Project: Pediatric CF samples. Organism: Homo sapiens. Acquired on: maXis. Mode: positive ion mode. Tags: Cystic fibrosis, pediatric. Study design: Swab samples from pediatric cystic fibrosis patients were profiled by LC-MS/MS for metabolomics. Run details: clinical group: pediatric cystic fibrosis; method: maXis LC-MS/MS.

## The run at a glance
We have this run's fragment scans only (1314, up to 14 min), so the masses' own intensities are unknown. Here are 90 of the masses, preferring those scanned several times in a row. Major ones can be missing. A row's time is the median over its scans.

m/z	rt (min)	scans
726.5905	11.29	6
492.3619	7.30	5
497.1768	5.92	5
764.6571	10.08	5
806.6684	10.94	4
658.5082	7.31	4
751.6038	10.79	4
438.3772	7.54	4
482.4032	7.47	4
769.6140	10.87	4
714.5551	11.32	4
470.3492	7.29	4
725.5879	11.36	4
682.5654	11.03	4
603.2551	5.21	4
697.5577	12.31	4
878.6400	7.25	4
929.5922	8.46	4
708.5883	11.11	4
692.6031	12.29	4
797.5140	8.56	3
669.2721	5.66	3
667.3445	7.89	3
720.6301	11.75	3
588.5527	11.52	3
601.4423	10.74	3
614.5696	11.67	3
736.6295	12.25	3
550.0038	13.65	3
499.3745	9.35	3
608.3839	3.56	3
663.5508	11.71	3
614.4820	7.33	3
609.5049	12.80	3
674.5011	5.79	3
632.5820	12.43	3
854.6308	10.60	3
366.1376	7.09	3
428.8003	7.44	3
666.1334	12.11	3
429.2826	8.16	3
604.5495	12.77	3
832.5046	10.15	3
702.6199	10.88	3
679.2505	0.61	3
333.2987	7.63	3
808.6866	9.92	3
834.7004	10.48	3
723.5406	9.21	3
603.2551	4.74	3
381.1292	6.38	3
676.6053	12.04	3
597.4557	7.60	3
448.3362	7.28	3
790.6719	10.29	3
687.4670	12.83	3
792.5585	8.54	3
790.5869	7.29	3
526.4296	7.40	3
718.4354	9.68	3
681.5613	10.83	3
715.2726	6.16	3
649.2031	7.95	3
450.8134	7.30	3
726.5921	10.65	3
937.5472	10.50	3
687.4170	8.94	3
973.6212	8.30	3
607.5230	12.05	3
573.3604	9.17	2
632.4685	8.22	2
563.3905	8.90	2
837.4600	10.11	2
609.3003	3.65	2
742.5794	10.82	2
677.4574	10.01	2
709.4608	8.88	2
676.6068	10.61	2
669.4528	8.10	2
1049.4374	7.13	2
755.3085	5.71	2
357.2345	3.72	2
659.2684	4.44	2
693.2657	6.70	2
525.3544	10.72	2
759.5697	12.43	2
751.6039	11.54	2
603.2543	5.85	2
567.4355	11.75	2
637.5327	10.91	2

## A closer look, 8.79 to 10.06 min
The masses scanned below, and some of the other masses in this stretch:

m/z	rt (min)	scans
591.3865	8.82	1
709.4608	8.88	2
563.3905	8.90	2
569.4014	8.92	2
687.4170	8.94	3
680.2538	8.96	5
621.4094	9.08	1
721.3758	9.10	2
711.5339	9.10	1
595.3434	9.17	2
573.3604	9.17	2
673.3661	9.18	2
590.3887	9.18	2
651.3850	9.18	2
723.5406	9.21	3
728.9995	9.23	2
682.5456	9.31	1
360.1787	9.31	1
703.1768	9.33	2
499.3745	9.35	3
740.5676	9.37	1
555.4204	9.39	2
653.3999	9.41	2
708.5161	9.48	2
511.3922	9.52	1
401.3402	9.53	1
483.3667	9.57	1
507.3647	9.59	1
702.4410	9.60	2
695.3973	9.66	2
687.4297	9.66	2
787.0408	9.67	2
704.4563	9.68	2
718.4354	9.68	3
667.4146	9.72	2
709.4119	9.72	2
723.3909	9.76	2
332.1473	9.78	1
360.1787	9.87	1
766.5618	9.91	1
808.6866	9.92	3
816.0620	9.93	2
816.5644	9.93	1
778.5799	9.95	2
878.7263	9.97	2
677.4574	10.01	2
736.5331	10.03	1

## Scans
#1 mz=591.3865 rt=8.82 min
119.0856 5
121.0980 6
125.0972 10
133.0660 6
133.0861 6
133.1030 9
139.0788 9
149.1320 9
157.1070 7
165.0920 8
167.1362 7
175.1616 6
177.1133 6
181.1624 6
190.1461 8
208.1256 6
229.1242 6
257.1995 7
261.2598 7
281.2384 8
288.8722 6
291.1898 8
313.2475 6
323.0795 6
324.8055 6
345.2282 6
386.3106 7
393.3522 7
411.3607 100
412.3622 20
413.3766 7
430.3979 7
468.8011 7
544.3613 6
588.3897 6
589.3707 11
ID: By mass alone: 149.1320 C11H17+, 133.0861 C6H13O3+, 119.0856 C9H11+. Formula: undetermined. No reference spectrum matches.

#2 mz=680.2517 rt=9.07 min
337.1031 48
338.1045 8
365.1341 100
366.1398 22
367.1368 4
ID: Formula candidates: C30H43NNaO15+, score 0.27. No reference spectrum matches.

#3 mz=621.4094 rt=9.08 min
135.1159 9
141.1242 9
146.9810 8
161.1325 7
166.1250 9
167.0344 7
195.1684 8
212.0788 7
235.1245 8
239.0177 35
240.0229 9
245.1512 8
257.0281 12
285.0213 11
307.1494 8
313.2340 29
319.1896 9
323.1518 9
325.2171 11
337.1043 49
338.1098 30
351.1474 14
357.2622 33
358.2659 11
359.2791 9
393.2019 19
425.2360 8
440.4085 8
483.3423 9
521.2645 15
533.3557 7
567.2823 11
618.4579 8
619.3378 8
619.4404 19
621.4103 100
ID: By mass alone: 161.1325 C12H17+, 135.1159 C10H15+. Formula: undetermined. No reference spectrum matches.

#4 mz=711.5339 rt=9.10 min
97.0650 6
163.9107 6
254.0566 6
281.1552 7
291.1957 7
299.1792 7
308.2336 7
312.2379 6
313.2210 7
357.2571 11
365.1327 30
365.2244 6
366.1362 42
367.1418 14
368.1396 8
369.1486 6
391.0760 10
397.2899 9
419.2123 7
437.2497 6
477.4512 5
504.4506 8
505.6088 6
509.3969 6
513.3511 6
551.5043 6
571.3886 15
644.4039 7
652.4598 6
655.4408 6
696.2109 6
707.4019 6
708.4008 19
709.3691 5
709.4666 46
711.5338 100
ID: Losses from the precursor: C3H9N to 652.4598. By mass alone: 97.0650 C6H9O+. Formula: undetermined. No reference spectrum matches.

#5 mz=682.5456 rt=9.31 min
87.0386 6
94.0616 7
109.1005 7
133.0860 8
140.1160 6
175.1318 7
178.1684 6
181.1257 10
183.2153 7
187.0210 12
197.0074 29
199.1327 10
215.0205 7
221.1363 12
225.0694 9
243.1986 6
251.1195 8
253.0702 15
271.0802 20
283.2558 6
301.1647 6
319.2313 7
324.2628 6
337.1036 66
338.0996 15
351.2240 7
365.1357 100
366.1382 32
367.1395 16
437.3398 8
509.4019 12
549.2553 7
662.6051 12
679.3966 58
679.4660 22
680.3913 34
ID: By mass alone: 133.0860 C6H13O3+, 109.1005 C8H13+. Formula: undetermined. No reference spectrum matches.

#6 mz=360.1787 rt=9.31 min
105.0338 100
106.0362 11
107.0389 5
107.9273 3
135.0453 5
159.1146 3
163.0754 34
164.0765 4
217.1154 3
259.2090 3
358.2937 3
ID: Best ion formula, uncertain: C20H26NO5+. This ion alone may not settle the call. Estimated probability 0.83.
Peak formulas, by exact mass:
- 163.0754 C10H11O2+
- 105.0338 C7H5O+

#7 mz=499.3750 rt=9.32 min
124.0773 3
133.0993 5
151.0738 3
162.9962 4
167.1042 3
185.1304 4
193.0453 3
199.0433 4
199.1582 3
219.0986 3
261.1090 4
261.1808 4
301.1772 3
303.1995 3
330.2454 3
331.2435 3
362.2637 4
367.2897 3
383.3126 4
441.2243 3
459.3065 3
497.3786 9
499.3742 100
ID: Best ion formula, uncertain: C30H52NaO4+. A better scan would help confirm this.

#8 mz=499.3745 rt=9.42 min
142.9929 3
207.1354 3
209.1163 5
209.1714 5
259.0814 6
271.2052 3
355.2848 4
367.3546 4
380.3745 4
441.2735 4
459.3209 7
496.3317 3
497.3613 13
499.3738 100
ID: Best ion formula, uncertain: C30H52NaO4+. A better scan would help confirm this.

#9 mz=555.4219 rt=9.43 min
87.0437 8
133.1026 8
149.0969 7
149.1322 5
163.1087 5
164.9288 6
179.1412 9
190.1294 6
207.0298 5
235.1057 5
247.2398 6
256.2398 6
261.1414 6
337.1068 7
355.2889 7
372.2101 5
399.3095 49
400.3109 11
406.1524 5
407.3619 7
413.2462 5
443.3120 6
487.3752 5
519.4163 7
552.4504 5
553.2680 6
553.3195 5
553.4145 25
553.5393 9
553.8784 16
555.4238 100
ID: By mass alone: 149.1322 C11H17+, 87.0437 C4H7O2+. Formula: undetermined. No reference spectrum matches.

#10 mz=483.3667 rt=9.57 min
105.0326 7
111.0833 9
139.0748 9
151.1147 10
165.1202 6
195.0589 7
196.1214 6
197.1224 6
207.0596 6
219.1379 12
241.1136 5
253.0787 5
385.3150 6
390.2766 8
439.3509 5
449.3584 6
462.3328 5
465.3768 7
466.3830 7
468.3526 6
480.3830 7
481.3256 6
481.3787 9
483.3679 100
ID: Best ion formula, uncertain: C28H51O6+. This ion alone may not settle the call.

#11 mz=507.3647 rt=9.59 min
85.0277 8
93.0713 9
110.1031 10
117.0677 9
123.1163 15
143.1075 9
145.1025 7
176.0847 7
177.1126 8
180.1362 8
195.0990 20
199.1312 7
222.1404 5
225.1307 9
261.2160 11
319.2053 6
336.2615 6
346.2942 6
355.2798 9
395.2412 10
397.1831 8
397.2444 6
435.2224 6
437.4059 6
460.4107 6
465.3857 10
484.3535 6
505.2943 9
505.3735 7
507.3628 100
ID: Best ion formula, uncertain: C28H52NaO6+.

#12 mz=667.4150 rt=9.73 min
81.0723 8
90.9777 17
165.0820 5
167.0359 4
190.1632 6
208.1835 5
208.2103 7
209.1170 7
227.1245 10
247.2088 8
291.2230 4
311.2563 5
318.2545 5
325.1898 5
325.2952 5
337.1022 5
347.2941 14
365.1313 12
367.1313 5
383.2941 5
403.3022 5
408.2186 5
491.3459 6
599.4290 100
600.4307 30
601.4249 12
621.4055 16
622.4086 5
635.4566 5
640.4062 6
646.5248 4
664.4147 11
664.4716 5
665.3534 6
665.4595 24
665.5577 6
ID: Best ion formula, uncertain: C38H60NaO8+. A better scan would help confirm this. Estimated probability 0.80.
Peak formulas, by exact mass:
- 491.3459 C31H48NaO3+
- 403.3022 C22H43O6+
- 383.2941 C26H39O2+
- 347.2941 C23H39O2+
- 337.1022 C18H18NaO5+
- 227.1245 C10H20NaO4+
- 209.1170 C12H17O3+

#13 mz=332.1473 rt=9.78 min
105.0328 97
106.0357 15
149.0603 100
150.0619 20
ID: Composition C18H22NO5+; not identified further. A better scan would help confirm this.

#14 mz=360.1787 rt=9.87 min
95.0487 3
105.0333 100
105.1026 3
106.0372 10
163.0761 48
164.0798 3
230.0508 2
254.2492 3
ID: Best ion formula, uncertain: C20H26NO5+. Estimated probability 0.63.
Peak formulas, by exact mass:
- 105.0333 C7H5O+
Chance of each structure for C20H22O5 [M+NH4]+:
- Di(propylene glycol) dibenzoate, CC(COCC(C)OC(=O)c1ccccc1)OC(=O)c1ccccc1, p=0.29
- 2-(2-benzoyloxypropoxy)propyl benzoate, CC(COC(=O)c1ccccc1)OCC(C)OC(=O)c1ccccc1, p=0.19
- 2-(1-benzoyloxypropan-2-yloxy)propyl benzoate, CC(COC(=O)c1ccccc1)OC(C)COC(=O)c1ccccc1, p=0.06
- 3-(3-benzoyloxypropoxy)propyl benzoate, O=C(OCCCOCCCOC(=O)c1ccccc1)c1ccccc1, p=0.04
- other, p=0.42

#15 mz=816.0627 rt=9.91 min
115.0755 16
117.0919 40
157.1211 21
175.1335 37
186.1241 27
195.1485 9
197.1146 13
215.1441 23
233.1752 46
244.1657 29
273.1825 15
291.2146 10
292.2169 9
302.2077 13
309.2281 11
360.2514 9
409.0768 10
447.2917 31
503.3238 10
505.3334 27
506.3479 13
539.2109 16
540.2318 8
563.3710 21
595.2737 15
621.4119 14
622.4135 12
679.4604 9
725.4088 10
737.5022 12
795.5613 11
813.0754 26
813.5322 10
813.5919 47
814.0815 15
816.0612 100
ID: By mass alone: 115.0755 C6H11O2+. Formula: undetermined. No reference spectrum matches.

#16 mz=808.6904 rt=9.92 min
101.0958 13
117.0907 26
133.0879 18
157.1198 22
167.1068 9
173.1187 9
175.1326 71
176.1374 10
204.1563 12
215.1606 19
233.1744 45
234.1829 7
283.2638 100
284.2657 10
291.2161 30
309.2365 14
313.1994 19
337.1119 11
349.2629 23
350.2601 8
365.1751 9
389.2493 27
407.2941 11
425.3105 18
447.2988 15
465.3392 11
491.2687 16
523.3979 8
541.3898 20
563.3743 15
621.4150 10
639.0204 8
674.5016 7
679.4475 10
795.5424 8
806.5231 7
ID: By mass alone: 167.1068 C10H15O2+, 117.0907 C6H13O2+, 101.0958 C6H13O+. Formula: undetermined. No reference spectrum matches.

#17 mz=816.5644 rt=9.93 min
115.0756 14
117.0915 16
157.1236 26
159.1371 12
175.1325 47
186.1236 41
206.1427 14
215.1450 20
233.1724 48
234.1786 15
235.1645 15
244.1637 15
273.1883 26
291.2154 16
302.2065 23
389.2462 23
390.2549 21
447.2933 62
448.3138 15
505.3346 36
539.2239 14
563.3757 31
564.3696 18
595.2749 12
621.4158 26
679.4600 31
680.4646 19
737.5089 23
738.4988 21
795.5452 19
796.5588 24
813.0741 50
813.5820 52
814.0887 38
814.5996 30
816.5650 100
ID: Losses from the precursor: HF to 796.5588. By mass alone: 117.0915 C6H13O2+, 115.0756 C6H11O2+. Formula: undetermined. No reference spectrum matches.

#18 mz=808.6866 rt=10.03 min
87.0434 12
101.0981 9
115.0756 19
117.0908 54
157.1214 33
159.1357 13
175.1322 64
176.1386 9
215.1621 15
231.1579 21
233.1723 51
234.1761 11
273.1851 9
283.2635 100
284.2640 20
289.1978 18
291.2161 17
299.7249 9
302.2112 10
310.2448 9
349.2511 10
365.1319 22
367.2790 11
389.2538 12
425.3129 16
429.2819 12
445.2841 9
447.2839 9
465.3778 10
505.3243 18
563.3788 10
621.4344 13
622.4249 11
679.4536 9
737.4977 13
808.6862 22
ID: Tentatively CCCCCCCCCCCCCCCC(=O)OCCOCCOCCOCCOCCOCCOCCOCCOCCCCCCCCCCCCC or a related isomer (C45H90O10, [M+NH4]+). A better scan would help confirm this. Estimated probability 0.56.
Peak formulas, by exact mass:
- 808.6862 precursor
- 465.3778 C25H53O7+
- 429.2819 C23H41O7+
- 425.3129 C24H43NO5+•
- 389.2538 C20H37O7+
- 349.2511 C25H33O+
- 302.2112 C19H28NO2+
- 291.2161 C15H31O5+
- 283.2635 C18H35O2+
- 273.1851 C18H25O2+
- 231.1579 C12H23O4+
- 175.1322 C9H19O3+
- 157.1214 C9H17O2+
- 117.0908 C6H13O2+
- 115.0756 C6H11O2+
- 87.0434 C4H7O2+

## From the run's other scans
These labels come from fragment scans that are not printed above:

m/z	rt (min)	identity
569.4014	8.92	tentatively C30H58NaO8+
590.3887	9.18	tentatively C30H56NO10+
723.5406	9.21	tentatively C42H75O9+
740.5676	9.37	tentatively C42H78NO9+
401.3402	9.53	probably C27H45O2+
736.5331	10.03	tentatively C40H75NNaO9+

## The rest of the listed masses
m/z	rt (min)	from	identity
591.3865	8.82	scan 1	not assigned
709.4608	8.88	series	likely an ethoxylated polymer, one of a series 44.026 Da apart in neutral mass
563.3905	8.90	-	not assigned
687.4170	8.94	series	likely an ethoxylated polymer, one of a series 44.026 Da apart in neutral mass
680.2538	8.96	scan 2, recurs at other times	not assigned (perhaps background, or a peak's tail)
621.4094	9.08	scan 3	not assigned
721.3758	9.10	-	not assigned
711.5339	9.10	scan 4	not assigned
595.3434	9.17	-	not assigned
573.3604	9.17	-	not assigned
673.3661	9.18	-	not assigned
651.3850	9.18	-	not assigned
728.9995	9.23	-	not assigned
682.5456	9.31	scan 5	not assigned
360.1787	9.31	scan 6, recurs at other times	tentatively C20H26NO5+ (perhaps background, or a peak's tail)
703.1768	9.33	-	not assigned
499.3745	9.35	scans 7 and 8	tentatively C30H52NaO4+
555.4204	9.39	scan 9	not assigned
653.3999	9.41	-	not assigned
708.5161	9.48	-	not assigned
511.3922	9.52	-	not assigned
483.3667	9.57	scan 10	tentatively C28H51O6+
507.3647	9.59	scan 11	tentatively C28H52NaO6+
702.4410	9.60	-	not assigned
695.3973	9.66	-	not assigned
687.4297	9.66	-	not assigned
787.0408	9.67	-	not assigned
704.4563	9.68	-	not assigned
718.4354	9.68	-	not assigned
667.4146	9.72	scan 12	tentatively C38H60NaO8+
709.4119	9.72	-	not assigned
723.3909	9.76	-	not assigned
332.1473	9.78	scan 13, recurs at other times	probably C18H22NO5+ (perhaps background, or a peak's tail)
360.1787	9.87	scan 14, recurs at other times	tentatively C20H26NO5+ (perhaps background, or a peak's tail)
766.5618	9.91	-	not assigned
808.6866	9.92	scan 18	tentatively CCCCCCCCCCCCCCCC(=O)OCCOCCOCCOCCOCCOCCOCCOCCOCCCCCCCCCCCCC or an isomer, C45H90O10 [M+NH4]+, usually a lab contaminant
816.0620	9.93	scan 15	not assigned
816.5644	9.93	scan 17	not assigned
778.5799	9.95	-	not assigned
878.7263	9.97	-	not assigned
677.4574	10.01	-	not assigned